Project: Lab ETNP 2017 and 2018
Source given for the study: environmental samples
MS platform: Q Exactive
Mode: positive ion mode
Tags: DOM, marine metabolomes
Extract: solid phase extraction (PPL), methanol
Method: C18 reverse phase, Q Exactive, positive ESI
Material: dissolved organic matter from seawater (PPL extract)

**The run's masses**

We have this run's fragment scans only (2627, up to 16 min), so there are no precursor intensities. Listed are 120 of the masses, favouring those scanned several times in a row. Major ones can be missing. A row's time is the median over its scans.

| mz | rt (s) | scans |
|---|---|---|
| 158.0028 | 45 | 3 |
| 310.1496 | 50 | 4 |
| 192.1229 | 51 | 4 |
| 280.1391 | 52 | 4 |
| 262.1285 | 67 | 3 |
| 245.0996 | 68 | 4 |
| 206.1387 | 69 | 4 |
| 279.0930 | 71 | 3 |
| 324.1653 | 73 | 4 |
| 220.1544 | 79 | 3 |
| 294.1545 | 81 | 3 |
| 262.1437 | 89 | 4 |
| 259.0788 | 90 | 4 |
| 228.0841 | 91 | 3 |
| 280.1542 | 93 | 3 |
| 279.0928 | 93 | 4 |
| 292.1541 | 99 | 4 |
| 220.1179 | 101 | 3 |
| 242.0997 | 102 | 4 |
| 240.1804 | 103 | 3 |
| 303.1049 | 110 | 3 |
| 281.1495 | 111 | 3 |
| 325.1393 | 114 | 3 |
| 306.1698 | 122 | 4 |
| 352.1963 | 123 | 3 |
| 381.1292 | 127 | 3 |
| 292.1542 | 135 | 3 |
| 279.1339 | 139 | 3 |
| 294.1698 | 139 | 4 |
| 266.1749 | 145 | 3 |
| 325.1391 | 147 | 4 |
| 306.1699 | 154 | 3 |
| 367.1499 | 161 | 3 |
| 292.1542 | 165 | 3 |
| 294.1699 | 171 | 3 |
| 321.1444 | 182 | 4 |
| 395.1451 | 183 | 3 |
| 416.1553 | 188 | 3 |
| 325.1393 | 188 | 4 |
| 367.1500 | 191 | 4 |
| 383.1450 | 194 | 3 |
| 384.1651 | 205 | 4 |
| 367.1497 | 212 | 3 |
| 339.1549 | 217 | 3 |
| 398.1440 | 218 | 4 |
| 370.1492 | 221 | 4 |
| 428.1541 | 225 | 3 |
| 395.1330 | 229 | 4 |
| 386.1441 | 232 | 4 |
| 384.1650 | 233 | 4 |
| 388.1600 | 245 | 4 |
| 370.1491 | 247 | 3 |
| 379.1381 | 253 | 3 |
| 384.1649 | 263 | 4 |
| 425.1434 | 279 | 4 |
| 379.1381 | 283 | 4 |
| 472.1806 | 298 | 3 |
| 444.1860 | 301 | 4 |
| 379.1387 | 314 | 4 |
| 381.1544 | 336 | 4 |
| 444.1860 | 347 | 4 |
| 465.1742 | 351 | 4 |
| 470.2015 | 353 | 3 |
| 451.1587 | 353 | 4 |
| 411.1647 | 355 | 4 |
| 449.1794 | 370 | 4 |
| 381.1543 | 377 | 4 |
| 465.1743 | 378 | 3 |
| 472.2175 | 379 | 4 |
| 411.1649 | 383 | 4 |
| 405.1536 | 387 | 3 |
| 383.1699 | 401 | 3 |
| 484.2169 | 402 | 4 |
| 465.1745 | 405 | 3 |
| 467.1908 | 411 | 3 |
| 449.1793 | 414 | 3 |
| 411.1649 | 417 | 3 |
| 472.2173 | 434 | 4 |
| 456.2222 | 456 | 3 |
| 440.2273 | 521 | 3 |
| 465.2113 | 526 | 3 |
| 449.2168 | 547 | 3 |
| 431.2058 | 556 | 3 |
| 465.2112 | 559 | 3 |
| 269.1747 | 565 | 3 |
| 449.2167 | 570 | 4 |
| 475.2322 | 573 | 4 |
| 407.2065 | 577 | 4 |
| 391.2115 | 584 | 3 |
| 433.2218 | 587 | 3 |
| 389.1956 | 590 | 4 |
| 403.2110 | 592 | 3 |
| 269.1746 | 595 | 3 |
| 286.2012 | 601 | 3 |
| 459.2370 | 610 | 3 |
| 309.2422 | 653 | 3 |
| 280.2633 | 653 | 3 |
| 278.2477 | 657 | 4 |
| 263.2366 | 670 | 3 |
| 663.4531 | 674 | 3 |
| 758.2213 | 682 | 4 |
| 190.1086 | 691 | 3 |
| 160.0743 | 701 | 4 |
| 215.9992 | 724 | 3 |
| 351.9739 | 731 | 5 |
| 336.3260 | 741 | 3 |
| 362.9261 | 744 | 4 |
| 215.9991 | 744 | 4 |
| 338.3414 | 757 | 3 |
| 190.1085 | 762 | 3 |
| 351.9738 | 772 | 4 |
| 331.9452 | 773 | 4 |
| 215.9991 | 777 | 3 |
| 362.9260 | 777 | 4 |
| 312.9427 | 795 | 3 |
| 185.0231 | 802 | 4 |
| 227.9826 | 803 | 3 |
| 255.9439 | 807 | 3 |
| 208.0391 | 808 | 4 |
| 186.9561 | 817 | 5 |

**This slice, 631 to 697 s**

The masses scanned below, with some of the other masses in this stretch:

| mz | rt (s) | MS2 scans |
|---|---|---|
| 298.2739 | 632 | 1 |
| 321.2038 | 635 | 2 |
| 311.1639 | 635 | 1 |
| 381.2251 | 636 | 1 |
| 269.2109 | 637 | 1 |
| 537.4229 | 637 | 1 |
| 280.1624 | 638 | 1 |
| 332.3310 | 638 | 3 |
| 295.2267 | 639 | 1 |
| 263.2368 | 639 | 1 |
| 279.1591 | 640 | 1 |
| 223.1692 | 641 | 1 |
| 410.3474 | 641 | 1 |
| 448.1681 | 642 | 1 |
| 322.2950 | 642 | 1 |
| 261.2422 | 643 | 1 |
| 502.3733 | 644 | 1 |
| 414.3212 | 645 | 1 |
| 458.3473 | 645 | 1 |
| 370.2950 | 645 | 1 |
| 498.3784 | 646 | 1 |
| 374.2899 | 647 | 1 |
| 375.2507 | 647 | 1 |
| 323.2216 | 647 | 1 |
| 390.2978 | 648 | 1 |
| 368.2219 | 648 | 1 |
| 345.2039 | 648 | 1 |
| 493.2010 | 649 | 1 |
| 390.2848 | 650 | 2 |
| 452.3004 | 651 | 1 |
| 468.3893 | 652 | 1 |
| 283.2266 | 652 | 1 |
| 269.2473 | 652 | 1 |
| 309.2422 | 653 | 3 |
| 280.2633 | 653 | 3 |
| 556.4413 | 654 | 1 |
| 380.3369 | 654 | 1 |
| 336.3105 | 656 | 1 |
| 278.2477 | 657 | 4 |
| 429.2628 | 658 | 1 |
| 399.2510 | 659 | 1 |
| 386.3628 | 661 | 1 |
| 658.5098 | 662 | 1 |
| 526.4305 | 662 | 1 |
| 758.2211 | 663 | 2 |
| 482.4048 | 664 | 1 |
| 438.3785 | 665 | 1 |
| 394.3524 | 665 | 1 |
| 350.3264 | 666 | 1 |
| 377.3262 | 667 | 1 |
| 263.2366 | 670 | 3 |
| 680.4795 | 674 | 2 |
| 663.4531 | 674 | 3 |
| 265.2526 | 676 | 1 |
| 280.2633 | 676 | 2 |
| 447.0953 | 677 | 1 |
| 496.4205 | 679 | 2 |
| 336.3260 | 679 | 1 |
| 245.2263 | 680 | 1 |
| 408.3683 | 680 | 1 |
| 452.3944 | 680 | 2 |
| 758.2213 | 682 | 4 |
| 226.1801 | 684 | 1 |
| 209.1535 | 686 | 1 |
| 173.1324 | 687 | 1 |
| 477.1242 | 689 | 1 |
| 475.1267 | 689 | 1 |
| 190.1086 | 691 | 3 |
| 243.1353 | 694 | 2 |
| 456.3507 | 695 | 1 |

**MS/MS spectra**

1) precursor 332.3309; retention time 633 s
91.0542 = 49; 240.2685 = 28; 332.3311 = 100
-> Benzyl-dimethyl-tetradecylammonium, CCCCCCCCCCCCCC[N+](C)(C)Cc1ccccc1 or a close isomer (C23H42N, [M]+). Confidence 0.97. Likely class: Benzene and substituted derivatives.
Peaks:
  91.0542 = C7H7+
  240.2685 = C16H34N+ (C7H8 lost)
  332.3311 = C23H42N+ (precursor)

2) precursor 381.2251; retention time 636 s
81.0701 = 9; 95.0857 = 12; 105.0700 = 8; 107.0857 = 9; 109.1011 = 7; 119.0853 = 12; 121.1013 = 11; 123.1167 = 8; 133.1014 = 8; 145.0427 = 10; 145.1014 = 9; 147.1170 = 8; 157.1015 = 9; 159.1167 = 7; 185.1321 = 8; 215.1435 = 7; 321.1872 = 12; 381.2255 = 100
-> Best ion formula, uncertain: C19H34NaO6+. Another ion of the same compound would help confirm this. Confidence 0.88.
Peaks:
  81.0701 = C6H9+
  95.0857 = C7H11+
  105.0700 = C8H9+
  107.0857 = C8H11+
  109.1011 = C8H13+
  119.0853 = C9H11+
  121.1013 = C9H13+
  123.1167 = C9H15+
  133.1014 = C10H13+
  145.1014 = C11H13+
  147.1170 = C11H15+
  157.1015 = C12H13+
  159.1167 = C12H15+
  185.1321 = C14H17+
  381.2255 = C19H34NaO6+ (precursor)

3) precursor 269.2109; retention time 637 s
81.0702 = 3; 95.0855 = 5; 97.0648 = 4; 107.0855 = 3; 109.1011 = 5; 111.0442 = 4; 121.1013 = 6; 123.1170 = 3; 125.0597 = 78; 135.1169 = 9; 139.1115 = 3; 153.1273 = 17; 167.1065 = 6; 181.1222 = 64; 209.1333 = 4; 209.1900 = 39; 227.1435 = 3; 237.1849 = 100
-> The ion is C16H29O3+. Confidence 0.99.
Peaks:
  95.0855 = C7H11+ (C9H18O3 lost)
  97.0648 = C6H9O+ (C10H20O2 lost)
  109.1011 = C8H13+ (C8H16O3 lost)
  111.0442 = C6H7O2+ (C10H22O lost)
  121.1013 = C9H13+ (C7H16O3 lost)
  125.0597 = C7H9O2+ (C9H20O lost)
  135.1169 = C10H15+ (C6H14O3 lost)
  153.1273 = C10H17O+ (C6H12O2 lost)
  167.1065 = C10H15O2+ (C6H14O lost)
  181.1222 = C11H17O2+ (C5H12O lost)
  209.1900 = C14H25O+ (C2H4O2 lost)
  237.1849 = C15H25O2+ (CH4O lost)

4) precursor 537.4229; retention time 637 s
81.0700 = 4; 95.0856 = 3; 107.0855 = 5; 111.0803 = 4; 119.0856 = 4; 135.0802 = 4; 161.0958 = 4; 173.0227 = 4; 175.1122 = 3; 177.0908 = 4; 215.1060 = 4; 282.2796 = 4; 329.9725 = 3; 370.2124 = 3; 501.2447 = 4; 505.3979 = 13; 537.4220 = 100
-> Neutral losses: CH4O to 505.3979. Small ions: 135.0802 C9H11O+, 119.0856 C9H11+, 111.0803 C7H11O+, 107.0855 C8H11+, 95.0856 C7H11+, 81.0700 C6H9+.

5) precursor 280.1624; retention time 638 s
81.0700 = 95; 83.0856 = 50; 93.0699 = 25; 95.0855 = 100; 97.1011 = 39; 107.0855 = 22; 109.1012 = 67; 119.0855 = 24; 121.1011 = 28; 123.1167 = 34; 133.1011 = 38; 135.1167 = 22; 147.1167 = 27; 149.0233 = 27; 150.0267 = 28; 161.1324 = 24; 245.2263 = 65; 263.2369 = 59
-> Small ions: 123.1167 C9H15+, 121.1011 C9H13+, 109.1012 C8H13+, 107.0855 C8H11+, 97.1011 C7H13+, 95.0855 C7H11+, 93.0699 C7H9+, 83.0856 C6H11+, 81.0700 C6H9+.

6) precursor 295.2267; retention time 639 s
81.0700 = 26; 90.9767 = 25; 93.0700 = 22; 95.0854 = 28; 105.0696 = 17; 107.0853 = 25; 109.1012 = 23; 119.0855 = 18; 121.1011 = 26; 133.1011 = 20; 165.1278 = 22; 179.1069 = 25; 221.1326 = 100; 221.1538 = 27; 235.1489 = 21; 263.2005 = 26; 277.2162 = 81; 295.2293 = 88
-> Neutral losses: H2O to 277.2162, CH4O to 263.2005. Small ions: 165.1278 C11H17O+, 133.1011 C10H13+, 121.1011 C9H13+, 119.0855 C9H11+, 109.1012 C8H13+, 107.0853 C8H11+, 105.0696 C8H9+, 95.0854 C7H11+, 93.0700 C7H9+, 81.0700 C6H9+.

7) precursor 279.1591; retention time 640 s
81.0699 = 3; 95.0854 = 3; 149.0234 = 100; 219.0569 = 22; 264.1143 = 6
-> Likely Dibutyl phthalate, CCCCOC(=O)c1ccccc1C(=O)OCCCC or a close isomer (C16H22O4, [M+H]+). Confidence 0.79. Likely class: Benzene and substituted derivatives.
Peaks:
  149.0234 = C8H5O3+ (C8H18O lost)

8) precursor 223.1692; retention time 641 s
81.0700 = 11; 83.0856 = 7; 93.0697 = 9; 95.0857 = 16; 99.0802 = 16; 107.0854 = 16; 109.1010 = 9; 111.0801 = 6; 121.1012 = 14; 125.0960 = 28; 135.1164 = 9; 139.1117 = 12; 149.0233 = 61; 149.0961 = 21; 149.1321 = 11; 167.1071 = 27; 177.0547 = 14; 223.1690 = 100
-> C14H23O2+; most likely C14H22O2 as [M+H]+. No structure assigned. Confidence 0.71.
Peaks:
  81.0700 = C6H9+ (C8H14O2 lost)
  83.0856 = C6H11+ (C8H12O2 lost)
  93.0697 = C7H9+ (C7H14O2 lost)
  95.0857 = C7H11+ (C7H12O2 lost)
  99.0802 = C6H11O+ (C8H12O lost)
  107.0854 = C8H11+ (C6H12O2 lost)
  109.1010 = C8H13+ (C6H10O2 lost)
  111.0801 = C7H11O+ (C7H12O lost)
  121.1012 = C9H13+ (C5H10O2 lost)
  125.0960 = C8H13O+ (C6H10O lost)
  135.1164 = C10H15+ (C4H8O2 lost)
  139.1117 = C9H15O+ (C5H8O lost)
  149.0961 = C10H13O+ (C4H10O lost)
  149.1321 = C11H17+ (C3H6O2 lost)
  167.1071 = C10H15O2+ (C4H8 lost)
  223.1690 = C14H23O2+ (precursor)

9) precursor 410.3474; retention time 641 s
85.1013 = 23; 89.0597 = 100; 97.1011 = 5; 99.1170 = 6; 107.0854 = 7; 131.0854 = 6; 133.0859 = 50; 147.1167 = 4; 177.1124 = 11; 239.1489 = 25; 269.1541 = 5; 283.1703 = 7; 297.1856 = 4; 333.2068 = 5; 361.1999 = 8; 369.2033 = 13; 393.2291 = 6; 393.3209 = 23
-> [M+NH4]+ of C21H44O6; a weak lead is 2-[2-[2-[2-(2-undecoxyethoxy)ethoxy]ethoxy]ethoxy]ethanol, CCCCCCCCCCCOCCOCCOCCOCCOCCO or something close to it. Confidence 0.62. Likely class: Organooxygen compounds.
Peaks:
  85.1013 = C6H13+
  97.1011 = C7H13+
  99.1170 = C7H15+
  107.0854 = C8H11+
  131.0854 = C10H11+
  147.1167 = C11H15+
  239.1489 = C10H23O6+ (C11H25N lost)
  393.3209 = C21H45O6+ (NH3 lost)

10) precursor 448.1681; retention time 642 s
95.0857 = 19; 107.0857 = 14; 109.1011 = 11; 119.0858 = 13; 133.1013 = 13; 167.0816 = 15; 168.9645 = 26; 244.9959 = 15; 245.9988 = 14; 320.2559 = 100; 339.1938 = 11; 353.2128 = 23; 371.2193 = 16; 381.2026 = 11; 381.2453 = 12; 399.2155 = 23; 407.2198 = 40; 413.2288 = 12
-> Small ions: 167.0816 C8H11N2O2+, 133.1013 C10H13+, 119.0858 C9H11+, 109.1011 C8H13+, 107.0857 C8H11+, 95.0857 C7H11+.

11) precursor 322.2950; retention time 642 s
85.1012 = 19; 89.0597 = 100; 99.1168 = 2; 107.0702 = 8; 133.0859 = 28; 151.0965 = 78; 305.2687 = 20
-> [M+NH4]+ of C17H36O4; a weak lead is 2-[2-(2-undecoxyethoxy)ethoxy]ethanol, CCCCCCCCCCCOCCOCCOCCO or something close to it. Confidence 0.69. Likely class: Organooxygen compounds.
Peaks:
  85.1012 = C6H13+
  107.0702 = C4H11O3+
  151.0965 = C6H15O4+ (C11H25N lost)
  305.2687 = C17H37O4+ (NH3 lost)

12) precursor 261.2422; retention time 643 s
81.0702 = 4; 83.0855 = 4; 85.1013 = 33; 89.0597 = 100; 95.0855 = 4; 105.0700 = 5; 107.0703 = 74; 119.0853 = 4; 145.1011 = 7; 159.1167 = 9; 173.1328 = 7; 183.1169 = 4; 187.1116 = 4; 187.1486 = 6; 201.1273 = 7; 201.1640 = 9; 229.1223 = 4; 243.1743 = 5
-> [M+H]+ of C15H32O3; a weak lead is 2-(2-undecoxyethoxy)ethanol, CCCCCCCCCCCOCCOCCO or something close to it. Confidence 0.50.
Peaks:
  81.0702 = C6H9+
  85.1013 = C6H13+ (C9H20O3 lost)
  107.0703 = C4H11O3+ (C11H22 lost)
Chance of each structure for C15H32O3 [M+H]+:
  2-(2-undecoxyethoxy)ethanol, CCCCCCCCCCCOCCOCCO, p=0.24
  none of these, p=0.76

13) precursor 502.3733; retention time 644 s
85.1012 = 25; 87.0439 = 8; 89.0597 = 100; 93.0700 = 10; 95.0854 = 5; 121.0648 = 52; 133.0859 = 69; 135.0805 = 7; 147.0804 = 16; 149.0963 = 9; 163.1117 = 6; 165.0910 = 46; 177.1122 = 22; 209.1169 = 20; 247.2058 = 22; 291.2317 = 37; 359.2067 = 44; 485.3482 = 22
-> C27H52NO7+; most likely C27H48O7 as [M+NH4]+. No structure assigned. Confidence 0.99. Likely class: Benzene and substituted derivatives.
Peaks:
  85.1012 = C6H13+
  87.0439 = C4H7O2+
  93.0700 = C7H9+
  95.0854 = C7H11+
  121.0648 = C8H9O+
  135.0805 = C9H11O+
  147.0804 = C10H11O+
  149.0963 = C10H13O+
  163.1117 = C11H15O+
  165.0910 = C10H13O2+
  209.1169 = C12H17O3+
  247.2058 = C17H27O+
  359.2067 = C18H31O7+ (C9H21N lost)
  485.3482 = C27H49O7+ (NH3 lost)
Chance of each structure for C27H48O7 [M+NH4]+:
  CCCCCCC(C)(C)c1ccc(OCCOCCOCCOCCOCCOCCO)cc1, p=0.21
  CCCCCCCCCc1ccc(OCCOCCOCCOCCOCCOCCO)cc1, p=0.14
  none of these, p=0.65

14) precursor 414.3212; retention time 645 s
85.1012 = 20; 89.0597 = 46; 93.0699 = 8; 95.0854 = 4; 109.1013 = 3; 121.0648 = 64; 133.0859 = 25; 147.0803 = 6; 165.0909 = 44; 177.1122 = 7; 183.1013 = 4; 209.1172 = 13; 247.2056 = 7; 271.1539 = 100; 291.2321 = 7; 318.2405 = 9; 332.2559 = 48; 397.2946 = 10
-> C23H44NO5+; most likely C23H40O5 as [M+NH4]+. No structure assigned. Confidence 0.98.
Peaks:
  85.1012 = C6H13+
  93.0699 = C7H9+
  121.0648 = C8H9O+
  147.0803 = C10H11O+
  165.0909 = C10H13O2+
  209.1172 = C12H17O3+
  271.1539 = C14H23O5+ (C9H21N lost)
  397.2946 = C23H41O5+ (NH3 lost)

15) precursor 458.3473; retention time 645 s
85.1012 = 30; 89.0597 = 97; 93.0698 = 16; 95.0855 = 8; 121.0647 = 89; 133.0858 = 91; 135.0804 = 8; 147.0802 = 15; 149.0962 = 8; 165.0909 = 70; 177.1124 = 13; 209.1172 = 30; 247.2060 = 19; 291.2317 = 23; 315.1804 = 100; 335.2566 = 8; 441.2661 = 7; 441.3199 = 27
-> C25H48NO6+; most likely C25H44O6 as [M+NH4]+. No structure assigned. Confidence 0.99. Likely class: Benzene and substituted derivatives.
Peaks:
  85.1012 = C6H13+
  93.0698 = C7H9+
  95.0855 = C7H11+
  121.0647 = C8H9O+
  135.0804 = C9H11O+
  147.0802 = C10H11O+
  149.0962 = C10H13O+
  165.0909 = C10H13O2+
  209.1172 = C12H17O3+
  247.2060 = C17H27O+
  315.1804 = C16H27O6+ (C9H21N lost)
  441.3199 = C25H45O6+ (NH3 lost)
Chance of each structure for C25H44O6 [M+NH4]+:
  CCCCCCC(C)(C)c1ccc(OCCOCCOCCOCCOCCO)cc1, p=0.28
  CCCCCCCCCc1ccc(OCCOCCOCCOCCOCCO)cc1, p=0.14
  none of these, p=0.58

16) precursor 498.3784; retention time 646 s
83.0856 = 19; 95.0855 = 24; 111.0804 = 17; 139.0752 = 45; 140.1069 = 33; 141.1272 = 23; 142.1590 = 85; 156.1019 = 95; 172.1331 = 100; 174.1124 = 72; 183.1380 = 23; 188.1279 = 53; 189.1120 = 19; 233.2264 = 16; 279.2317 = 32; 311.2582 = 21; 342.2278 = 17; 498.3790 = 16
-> The ion is C28H52NO6+. Confidence 0.98. Likely class: Fatty Acyls.
Peaks:
  83.0856 = C6H11+
  95.0855 = C7H11+
  111.0804 = C7H11O+
  139.0752 = C8H11O2+
  140.1069 = C8H14NO+
  141.1272 = C9H17O+
  142.1590 = C9H20N+
  156.1019 = C8H14NO2+
  172.1331 = C9H18NO2+
  174.1124 = C8H16NO3+
  183.1380 = C11H19O2+
  188.1279 = C9H18NO3+
  189.1120 = C9H17O4+
  233.2264 = C17H29+
  279.2317 = C18H31O2+
  311.2582 = C19H35O3+ (C9H17NO3 lost)
  342.2278 = C18H32NO5+ (C10H20O lost)
  498.3790 = C28H52NO6+ (precursor)

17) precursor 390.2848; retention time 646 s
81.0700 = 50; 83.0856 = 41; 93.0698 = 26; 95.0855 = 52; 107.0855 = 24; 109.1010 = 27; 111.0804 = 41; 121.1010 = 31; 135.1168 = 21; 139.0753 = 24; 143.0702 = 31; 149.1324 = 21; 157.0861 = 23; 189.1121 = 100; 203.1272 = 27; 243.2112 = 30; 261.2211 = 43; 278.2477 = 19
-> Best ion formula, uncertain: C20H40NO6+. Confidence 0.75.
Peaks:
  81.0700 = C6H9+
  83.0856 = C6H11+
  93.0698 = C7H9+
  95.0855 = C7H11+
  107.0855 = C8H11+
  109.1010 = C8H13+
  111.0804 = C7H11O+
  121.1010 = C9H13+
  135.1168 = C10H15+
  139.0753 = C8H11O2+
  143.0702 = C7H11O3+
  149.1324 = C11H17+
  157.0861 = C8H13O3+
  189.1121 = C9H17O4+
  203.1272 = C10H19O4+ (C10H21NO2 lost)
  243.2112 = C18H27+
  261.2211 = C18H29O+
  278.2477 = C18H32NO+

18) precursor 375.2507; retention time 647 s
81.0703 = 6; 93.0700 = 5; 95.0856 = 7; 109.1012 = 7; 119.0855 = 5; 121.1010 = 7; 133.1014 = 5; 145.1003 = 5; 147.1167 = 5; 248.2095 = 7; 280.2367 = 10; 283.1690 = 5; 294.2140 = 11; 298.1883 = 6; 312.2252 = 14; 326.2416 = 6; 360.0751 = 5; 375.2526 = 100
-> The ion is C21H36NaO4+. Another ion of the same compound would help confirm this. Confidence 0.93.
Peaks:
  81.0703 = C6H9+
  93.0700 = C7H9+
  95.0856 = C7H11+
  109.1012 = C8H13+
  119.0855 = C9H11+
  121.1010 = C9H13+
  133.1014 = C10H13+
  145.1003 = C11H13+
  147.1167 = C11H15+
  375.2526 = C21H36NaO4+ (precursor)

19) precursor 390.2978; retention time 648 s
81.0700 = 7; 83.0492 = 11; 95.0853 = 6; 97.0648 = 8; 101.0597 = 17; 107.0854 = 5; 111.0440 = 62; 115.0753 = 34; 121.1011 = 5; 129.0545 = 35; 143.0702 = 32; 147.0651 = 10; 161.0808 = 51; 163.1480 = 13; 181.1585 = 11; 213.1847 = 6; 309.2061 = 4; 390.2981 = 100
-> The ion is C22H41NNaO3+. Another ion of the same compound would help confirm this. Confidence 0.91.
Peaks:
  81.0700 = C6H9+
  83.0492 = C5H7O+
  95.0853 = C7H11+
  97.0648 = C6H9O+
  101.0597 = C5H9O2+
  107.0854 = C8H11+
  111.0440 = C6H7O2+
  115.0753 = C6H11O2+
  121.1011 = C9H13+
  129.0545 = C6H9O3+
  143.0702 = C7H11O3+
  163.1480 = C12H19+
  181.1585 = C12H21O+
  213.1847 = C13H25O2+ (C9H16NNaO lost)
  390.2981 = C22H41NNaO3+ (precursor)

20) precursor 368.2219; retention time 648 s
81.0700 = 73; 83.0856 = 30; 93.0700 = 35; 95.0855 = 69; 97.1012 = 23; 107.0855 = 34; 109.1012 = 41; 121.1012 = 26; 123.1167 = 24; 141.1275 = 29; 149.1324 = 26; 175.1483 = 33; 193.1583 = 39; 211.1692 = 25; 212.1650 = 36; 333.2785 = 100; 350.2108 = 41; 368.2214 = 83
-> The ion is C23H30NO3+. Confidence 0.99.
Peaks:
  81.0700 = C6H9+
  83.0856 = C6H11+
  93.0700 = C7H9+
  95.0855 = C7H11+
  97.1012 = C7H13+
  107.0855 = C8H11+
  109.1012 = C8H13+
  121.1012 = C9H13+
  123.1167 = C9H15+
  141.1275 = C9H17O+
  149.1324 = C11H17+
  175.1483 = C13H19+ (C10H11NO3 lost)
  193.1583 = C13H21O+ (C10H9NO2 lost)
  211.1692 = C13H23O2+ (C10H7NO lost)
  212.1650 = C12H22NO2+ (C11H8O lost)
  350.2108 = C23H28NO2+ (H2O lost)
  368.2214 = C23H30NO3+ (precursor)

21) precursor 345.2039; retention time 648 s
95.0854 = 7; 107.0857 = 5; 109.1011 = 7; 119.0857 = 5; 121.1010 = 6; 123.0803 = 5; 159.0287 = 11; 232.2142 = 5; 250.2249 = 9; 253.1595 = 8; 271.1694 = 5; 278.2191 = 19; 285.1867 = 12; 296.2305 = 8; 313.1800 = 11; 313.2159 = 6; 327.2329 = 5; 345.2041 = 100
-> Best ion formula, uncertain: C19H30NaO4+. Another ion of the same compound would help confirm this. Confidence 0.75.
Peaks:
  95.0854 = C7H11+
  107.0857 = C8H11+
  109.1011 = C8H13+
  119.0857 = C9H11+
  121.1010 = C9H13+
  123.0803 = C8H11O+
  253.1595 = C18H21O+
  271.1694 = C18H23O2+
  345.2041 = C19H30NaO4+ (precursor)

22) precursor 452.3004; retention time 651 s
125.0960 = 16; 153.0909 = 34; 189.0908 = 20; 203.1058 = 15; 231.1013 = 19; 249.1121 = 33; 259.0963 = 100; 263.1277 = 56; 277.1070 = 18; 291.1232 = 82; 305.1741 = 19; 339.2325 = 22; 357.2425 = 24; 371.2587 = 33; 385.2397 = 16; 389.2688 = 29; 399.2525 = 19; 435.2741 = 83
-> C25H42NO6+; most likely C25H38O6 as [M+NH4]+. No structure assigned. Confidence 0.84.
Peaks:
  125.0960 = C8H13O+
  153.0909 = C9H13O2+
  189.0908 = C12H13O2+
  203.1058 = C13H15O2+
  231.1013 = C14H15O3+
  249.1121 = C14H17O4+
  263.1277 = C15H19O4+ (C10H23NO2 lost)
  305.1741 = C18H25O4+ (C7H17NO2 lost)
  339.2325 = C23H31O2+
  357.2425 = C23H33O3+
  371.2587 = C24H35O3+
  389.2688 = C24H37O4+ (CH5NO2 lost)
  399.2525 = C25H35O4+ (2 H2O + NH3 lost)
  435.2741 = C25H39O6+ (NH3 lost)

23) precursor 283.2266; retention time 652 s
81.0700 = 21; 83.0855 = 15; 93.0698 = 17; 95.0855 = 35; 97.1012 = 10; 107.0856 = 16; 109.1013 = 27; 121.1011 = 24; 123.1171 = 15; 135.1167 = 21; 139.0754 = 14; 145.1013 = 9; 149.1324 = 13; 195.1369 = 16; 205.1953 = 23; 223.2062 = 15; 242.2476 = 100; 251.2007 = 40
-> The ion is C17H31O3+. This scan alone may not settle the call. Confidence 0.97.
Peaks:
  81.0700 = C6H9+
  83.0855 = C6H11+
  93.0698 = C7H9+ (C10H22O3 lost)
  95.0855 = C7H11+ (C10H20O3 lost)
  97.1012 = C7H13+ (C10H18O3 lost)
  107.0856 = C8H11+ (C9H20O3 lost)
  109.1013 = C8H13+ (C9H18O3 lost)
  121.1011 = C9H13+ (C8H18O3 lost)
  123.1171 = C9H15+ (C8H16O3 lost)
  135.1167 = C10H15+ (C7H16O3 lost)
  139.0754 = C8H11O2+ (C9H20O lost)
  145.1013 = C11H13+
  149.1324 = C11H17+ (C6H14O3 lost)
  205.1953 = C15H25+ (C2H6O3 lost)
  223.2062 = C15H27O+ (C2H4O2 lost)
  251.2007 = C16H27O2+ (CH4O lost)

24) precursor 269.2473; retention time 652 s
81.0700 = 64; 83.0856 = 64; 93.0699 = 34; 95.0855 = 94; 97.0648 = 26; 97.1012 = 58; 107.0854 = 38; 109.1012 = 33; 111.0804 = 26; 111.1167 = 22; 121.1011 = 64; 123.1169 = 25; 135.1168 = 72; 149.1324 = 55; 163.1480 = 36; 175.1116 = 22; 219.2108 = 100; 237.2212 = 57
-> The ion is C17H33O2+. Confidence 1.00. Likely class: Fatty Acyls.
Peaks:
  81.0700 = C6H9+ (C11H24O2 lost)
  83.0856 = C6H11+ (C11H22O2 lost)
  93.0699 = C7H9+
  95.0855 = C7H11+ (C10H22O2 lost)
  97.0648 = C6H9O+ (C11H24O lost)
  97.1012 = C7H13+ (C10H20O2 lost)
  107.0854 = C8H11+
  109.1012 = C8H13+ (C9H20O2 lost)
  111.0804 = C7H11O+ (C10H22O lost)
  111.1167 = C8H15+ (C9H18O2 lost)
  121.1011 = C9H13+
  123.1169 = C9H15+ (C8H18O2 lost)
  135.1168 = C10H15+
  219.2108 = C16H27+
  237.2212 = C16H29O+ (CH4O lost)

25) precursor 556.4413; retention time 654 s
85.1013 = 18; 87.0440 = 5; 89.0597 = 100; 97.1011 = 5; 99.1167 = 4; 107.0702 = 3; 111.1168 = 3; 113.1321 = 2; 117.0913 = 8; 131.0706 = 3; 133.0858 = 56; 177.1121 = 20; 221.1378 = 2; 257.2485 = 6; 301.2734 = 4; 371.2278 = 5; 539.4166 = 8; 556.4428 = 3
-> [M+NH4]+ of C28H58O9; a weak lead is Octaethylene glycol monododecyl ether, CCCCCCCCCCCCOCCOCCOCCOCCOCCOCCOCCOCCO or something close to it. Confidence 0.58. Likely class: Organooxygen compounds.
Peaks:
  85.1013 = C6H13+
  87.0440 = C4H7O2+
  89.0597 = C4H9O2+
  97.1011 = C7H13+
  117.0913 = C6H13O2+
  133.0858 = C6H13O3+
  177.1121 = C8H17O4+
  257.2485 = C16H33O2+
  301.2734 = C18H37O3+
  371.2278 = C16H35O9+ (C12H27N lost)
  539.4166 = C28H59O9+ (NH3 lost)
  556.4428 = C28H62NO9+ (precursor)

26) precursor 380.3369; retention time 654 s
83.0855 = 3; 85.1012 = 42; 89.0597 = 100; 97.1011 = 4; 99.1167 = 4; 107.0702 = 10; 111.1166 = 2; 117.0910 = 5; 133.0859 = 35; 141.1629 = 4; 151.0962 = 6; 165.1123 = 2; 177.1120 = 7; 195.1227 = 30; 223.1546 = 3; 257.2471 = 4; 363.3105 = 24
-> Likely 3,6,9,12-Tetraoxatetracosan-1-ol, CCCCCCCCCCCCOCCOCCOCCOCCO or a close isomer (C20H42O5, [M+NH4]+). Confidence 0.82. Likely class: Organooxygen compounds.
Peaks:
  85.1012 = C6H13+
  97.1011 = C7H13+
  107.0702 = C4H11O3+
  117.0910 = C6H13O2+
  151.0962 = C6H15O4+
  195.1227 = C8H19O5+ (C12H27N lost)
  363.3105 = C20H43O5+ (NH3 lost)

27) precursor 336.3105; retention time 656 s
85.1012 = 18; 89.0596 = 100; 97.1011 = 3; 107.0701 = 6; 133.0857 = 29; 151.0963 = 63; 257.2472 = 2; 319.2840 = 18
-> Likely Triethylene Glycol Monododecyl Ether, CCCCCCCCCCCCOCCOCCOCCO or a close isomer (C18H38O4, [M+NH4]+). Confidence 0.72. Likely class: Organooxygen compounds.
Peaks:
  85.1012 = C6H13+
  107.0701 = C4H11O3+
  151.0963 = C6H15O4+ (C12H27N lost)
  319.2840 = C18H39O4+ (NH3 lost)

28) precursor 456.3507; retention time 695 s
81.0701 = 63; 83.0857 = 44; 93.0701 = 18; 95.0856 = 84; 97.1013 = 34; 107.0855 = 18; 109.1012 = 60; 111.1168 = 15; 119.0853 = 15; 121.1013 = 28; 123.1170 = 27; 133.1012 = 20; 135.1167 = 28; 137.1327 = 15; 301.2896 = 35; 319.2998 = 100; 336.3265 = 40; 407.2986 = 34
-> Best ion formula, uncertain: C26H50NO3S+. Confidence 0.52.
Peaks:
  81.0701 = C6H9+
  83.0857 = C6H11+
  93.0701 = C7H9+
  95.0856 = C7H11+
  97.1013 = C7H13+
  107.0855 = C8H11+
  109.1012 = C8H13+
  111.1168 = C8H15+
  119.0853 = C9H11+
  121.1013 = C9H13+
  123.1170 = C9H15+
  133.1012 = C10H13+
  135.1167 = C10H15+
  137.1327 = C10H17+
  301.2896 = C22H37+
  319.2998 = C22H39O+ (C4H11NO2S lost)
  336.3265 = C22H42NO+ (C4H8O2S lost)
  407.2986 = C25H43O2S+

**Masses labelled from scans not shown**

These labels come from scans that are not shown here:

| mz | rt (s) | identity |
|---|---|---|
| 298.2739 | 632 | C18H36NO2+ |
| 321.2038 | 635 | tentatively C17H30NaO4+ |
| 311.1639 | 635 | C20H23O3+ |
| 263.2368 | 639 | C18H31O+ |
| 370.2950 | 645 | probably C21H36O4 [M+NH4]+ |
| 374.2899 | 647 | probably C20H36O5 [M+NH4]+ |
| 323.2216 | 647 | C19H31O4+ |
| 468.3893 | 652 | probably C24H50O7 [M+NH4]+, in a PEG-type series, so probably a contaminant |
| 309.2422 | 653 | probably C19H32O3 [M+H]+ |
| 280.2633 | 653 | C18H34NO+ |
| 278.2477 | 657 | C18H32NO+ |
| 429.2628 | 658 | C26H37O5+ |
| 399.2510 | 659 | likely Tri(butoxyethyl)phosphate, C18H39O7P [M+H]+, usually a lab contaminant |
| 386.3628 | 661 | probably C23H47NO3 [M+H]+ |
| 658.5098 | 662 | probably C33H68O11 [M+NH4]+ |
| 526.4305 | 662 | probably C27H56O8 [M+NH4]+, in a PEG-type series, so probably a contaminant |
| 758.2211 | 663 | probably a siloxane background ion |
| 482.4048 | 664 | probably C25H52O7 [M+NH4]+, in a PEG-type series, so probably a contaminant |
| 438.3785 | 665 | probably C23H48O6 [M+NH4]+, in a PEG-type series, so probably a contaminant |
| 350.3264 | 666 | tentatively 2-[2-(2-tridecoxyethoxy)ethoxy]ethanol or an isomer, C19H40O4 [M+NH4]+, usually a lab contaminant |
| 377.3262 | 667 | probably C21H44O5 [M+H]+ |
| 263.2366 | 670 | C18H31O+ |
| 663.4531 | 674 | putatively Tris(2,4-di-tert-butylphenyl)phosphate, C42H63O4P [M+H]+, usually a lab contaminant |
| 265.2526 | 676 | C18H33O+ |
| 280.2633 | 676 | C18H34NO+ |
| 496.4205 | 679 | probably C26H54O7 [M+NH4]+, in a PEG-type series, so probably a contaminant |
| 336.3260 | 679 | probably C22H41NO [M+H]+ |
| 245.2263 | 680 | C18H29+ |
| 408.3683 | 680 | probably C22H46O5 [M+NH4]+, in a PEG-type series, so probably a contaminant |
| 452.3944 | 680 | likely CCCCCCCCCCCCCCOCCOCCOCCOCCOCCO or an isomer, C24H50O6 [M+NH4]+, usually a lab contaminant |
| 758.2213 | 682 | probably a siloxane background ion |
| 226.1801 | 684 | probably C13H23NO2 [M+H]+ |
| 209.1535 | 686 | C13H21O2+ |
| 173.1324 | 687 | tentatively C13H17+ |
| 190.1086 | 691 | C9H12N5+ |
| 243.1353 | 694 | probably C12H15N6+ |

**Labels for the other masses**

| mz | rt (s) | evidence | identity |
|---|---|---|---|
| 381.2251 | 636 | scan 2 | tentatively C19H34NaO6+ |
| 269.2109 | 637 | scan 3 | C16H29O3+ |
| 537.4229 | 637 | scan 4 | not assigned |
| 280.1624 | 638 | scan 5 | not assigned |
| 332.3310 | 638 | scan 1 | Benzyl-dimethyl-tetradecylammonium or an isomer, C23H42N [M]+, usually a lab contaminant |
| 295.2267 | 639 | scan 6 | not assigned |
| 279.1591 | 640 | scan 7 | likely Dibutyl phthalate or an isomer, C16H22O4 [M+H]+, usually a lab contaminant |
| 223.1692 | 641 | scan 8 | probably C14H22O2 [M+H]+ |
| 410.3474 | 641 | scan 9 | tentatively 2-[2-[2-[2-(2-undecoxyethoxy)ethoxy]ethoxy]ethoxy]ethanol or an isomer, C21H44O6 [M+NH4]+, usually a lab contaminant |
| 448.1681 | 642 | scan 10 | not assigned |
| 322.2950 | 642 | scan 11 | tentatively 2-[2-(2-undecoxyethoxy)ethoxy]ethanol or an isomer, C17H36O4 [M+NH4]+, usually a lab contaminant |
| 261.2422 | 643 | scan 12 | tentatively 2-(2-undecoxyethoxy)ethanol or an isomer, C15H32O3 [M+H]+, usually a lab contaminant |
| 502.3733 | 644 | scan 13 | probably C27H48O7 [M+NH4]+ |
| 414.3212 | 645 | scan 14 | probably C23H40O5 [M+NH4]+ |
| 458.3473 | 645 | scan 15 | probably C25H44O6 [M+NH4]+ |
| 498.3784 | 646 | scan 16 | C28H52NO6+ |
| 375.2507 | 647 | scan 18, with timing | probably [M+Na]+ of the molecule that gives 370.2950 (C21H36O4) |
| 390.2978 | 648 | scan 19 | probably C22H41NNaO3+ |
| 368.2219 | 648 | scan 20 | C23H30NO3+ |
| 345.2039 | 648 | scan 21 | tentatively C19H30NaO4+ |
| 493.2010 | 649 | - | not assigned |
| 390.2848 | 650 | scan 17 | tentatively C20H40NO6+ |
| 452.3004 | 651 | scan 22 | probably C25H38O6 [M+NH4]+ |
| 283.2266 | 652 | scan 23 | probably C17H31O3+ |
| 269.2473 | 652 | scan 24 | C17H33O2+ |
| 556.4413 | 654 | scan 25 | tentatively Octaethylene glycol monododecyl ether or an isomer, C28H58O9 [M+NH4]+, usually a lab contaminant |
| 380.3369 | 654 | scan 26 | likely 3,6,9,12-Tetraoxatetracosan-1-ol or an isomer, C20H42O5 [M+NH4]+, usually a lab contaminant |
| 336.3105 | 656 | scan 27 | likely Triethylene Glycol Monododecyl Ether or an isomer, C18H38O4 [M+NH4]+, usually a lab contaminant |
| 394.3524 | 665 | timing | probably [M+NH4]+ of the molecule that gives 377.3262 (C21H44O5) |
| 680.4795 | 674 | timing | probably [M+NH4]+ of the molecule that gives 663.4531 (putatively Tris(2,4-di-tert-butylphenyl)phosphate), usually a lab contaminant |
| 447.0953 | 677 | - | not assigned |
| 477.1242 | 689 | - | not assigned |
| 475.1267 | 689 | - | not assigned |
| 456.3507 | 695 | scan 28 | tentatively C26H50NO3S+ |

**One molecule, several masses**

- At 645 s, 2 masses probably come from one molecule, C21H36O4: 370.2950 [M+NH4]+ and 375.2507 [M+Na]+.
- At 667 s, 2 masses probably come from one molecule, C21H44O5: 377.3262 [M+H]+ and 394.3524 [M+NH4]+.
- At 674 s, 2 masses probably come from one molecule, putatively Tris(2,4-di-tert-butylphenyl)phosphate (C42H63O4P), usually a lab contaminant: 663.4531 [M+H]+ and 680.4795 [M+NH4]+.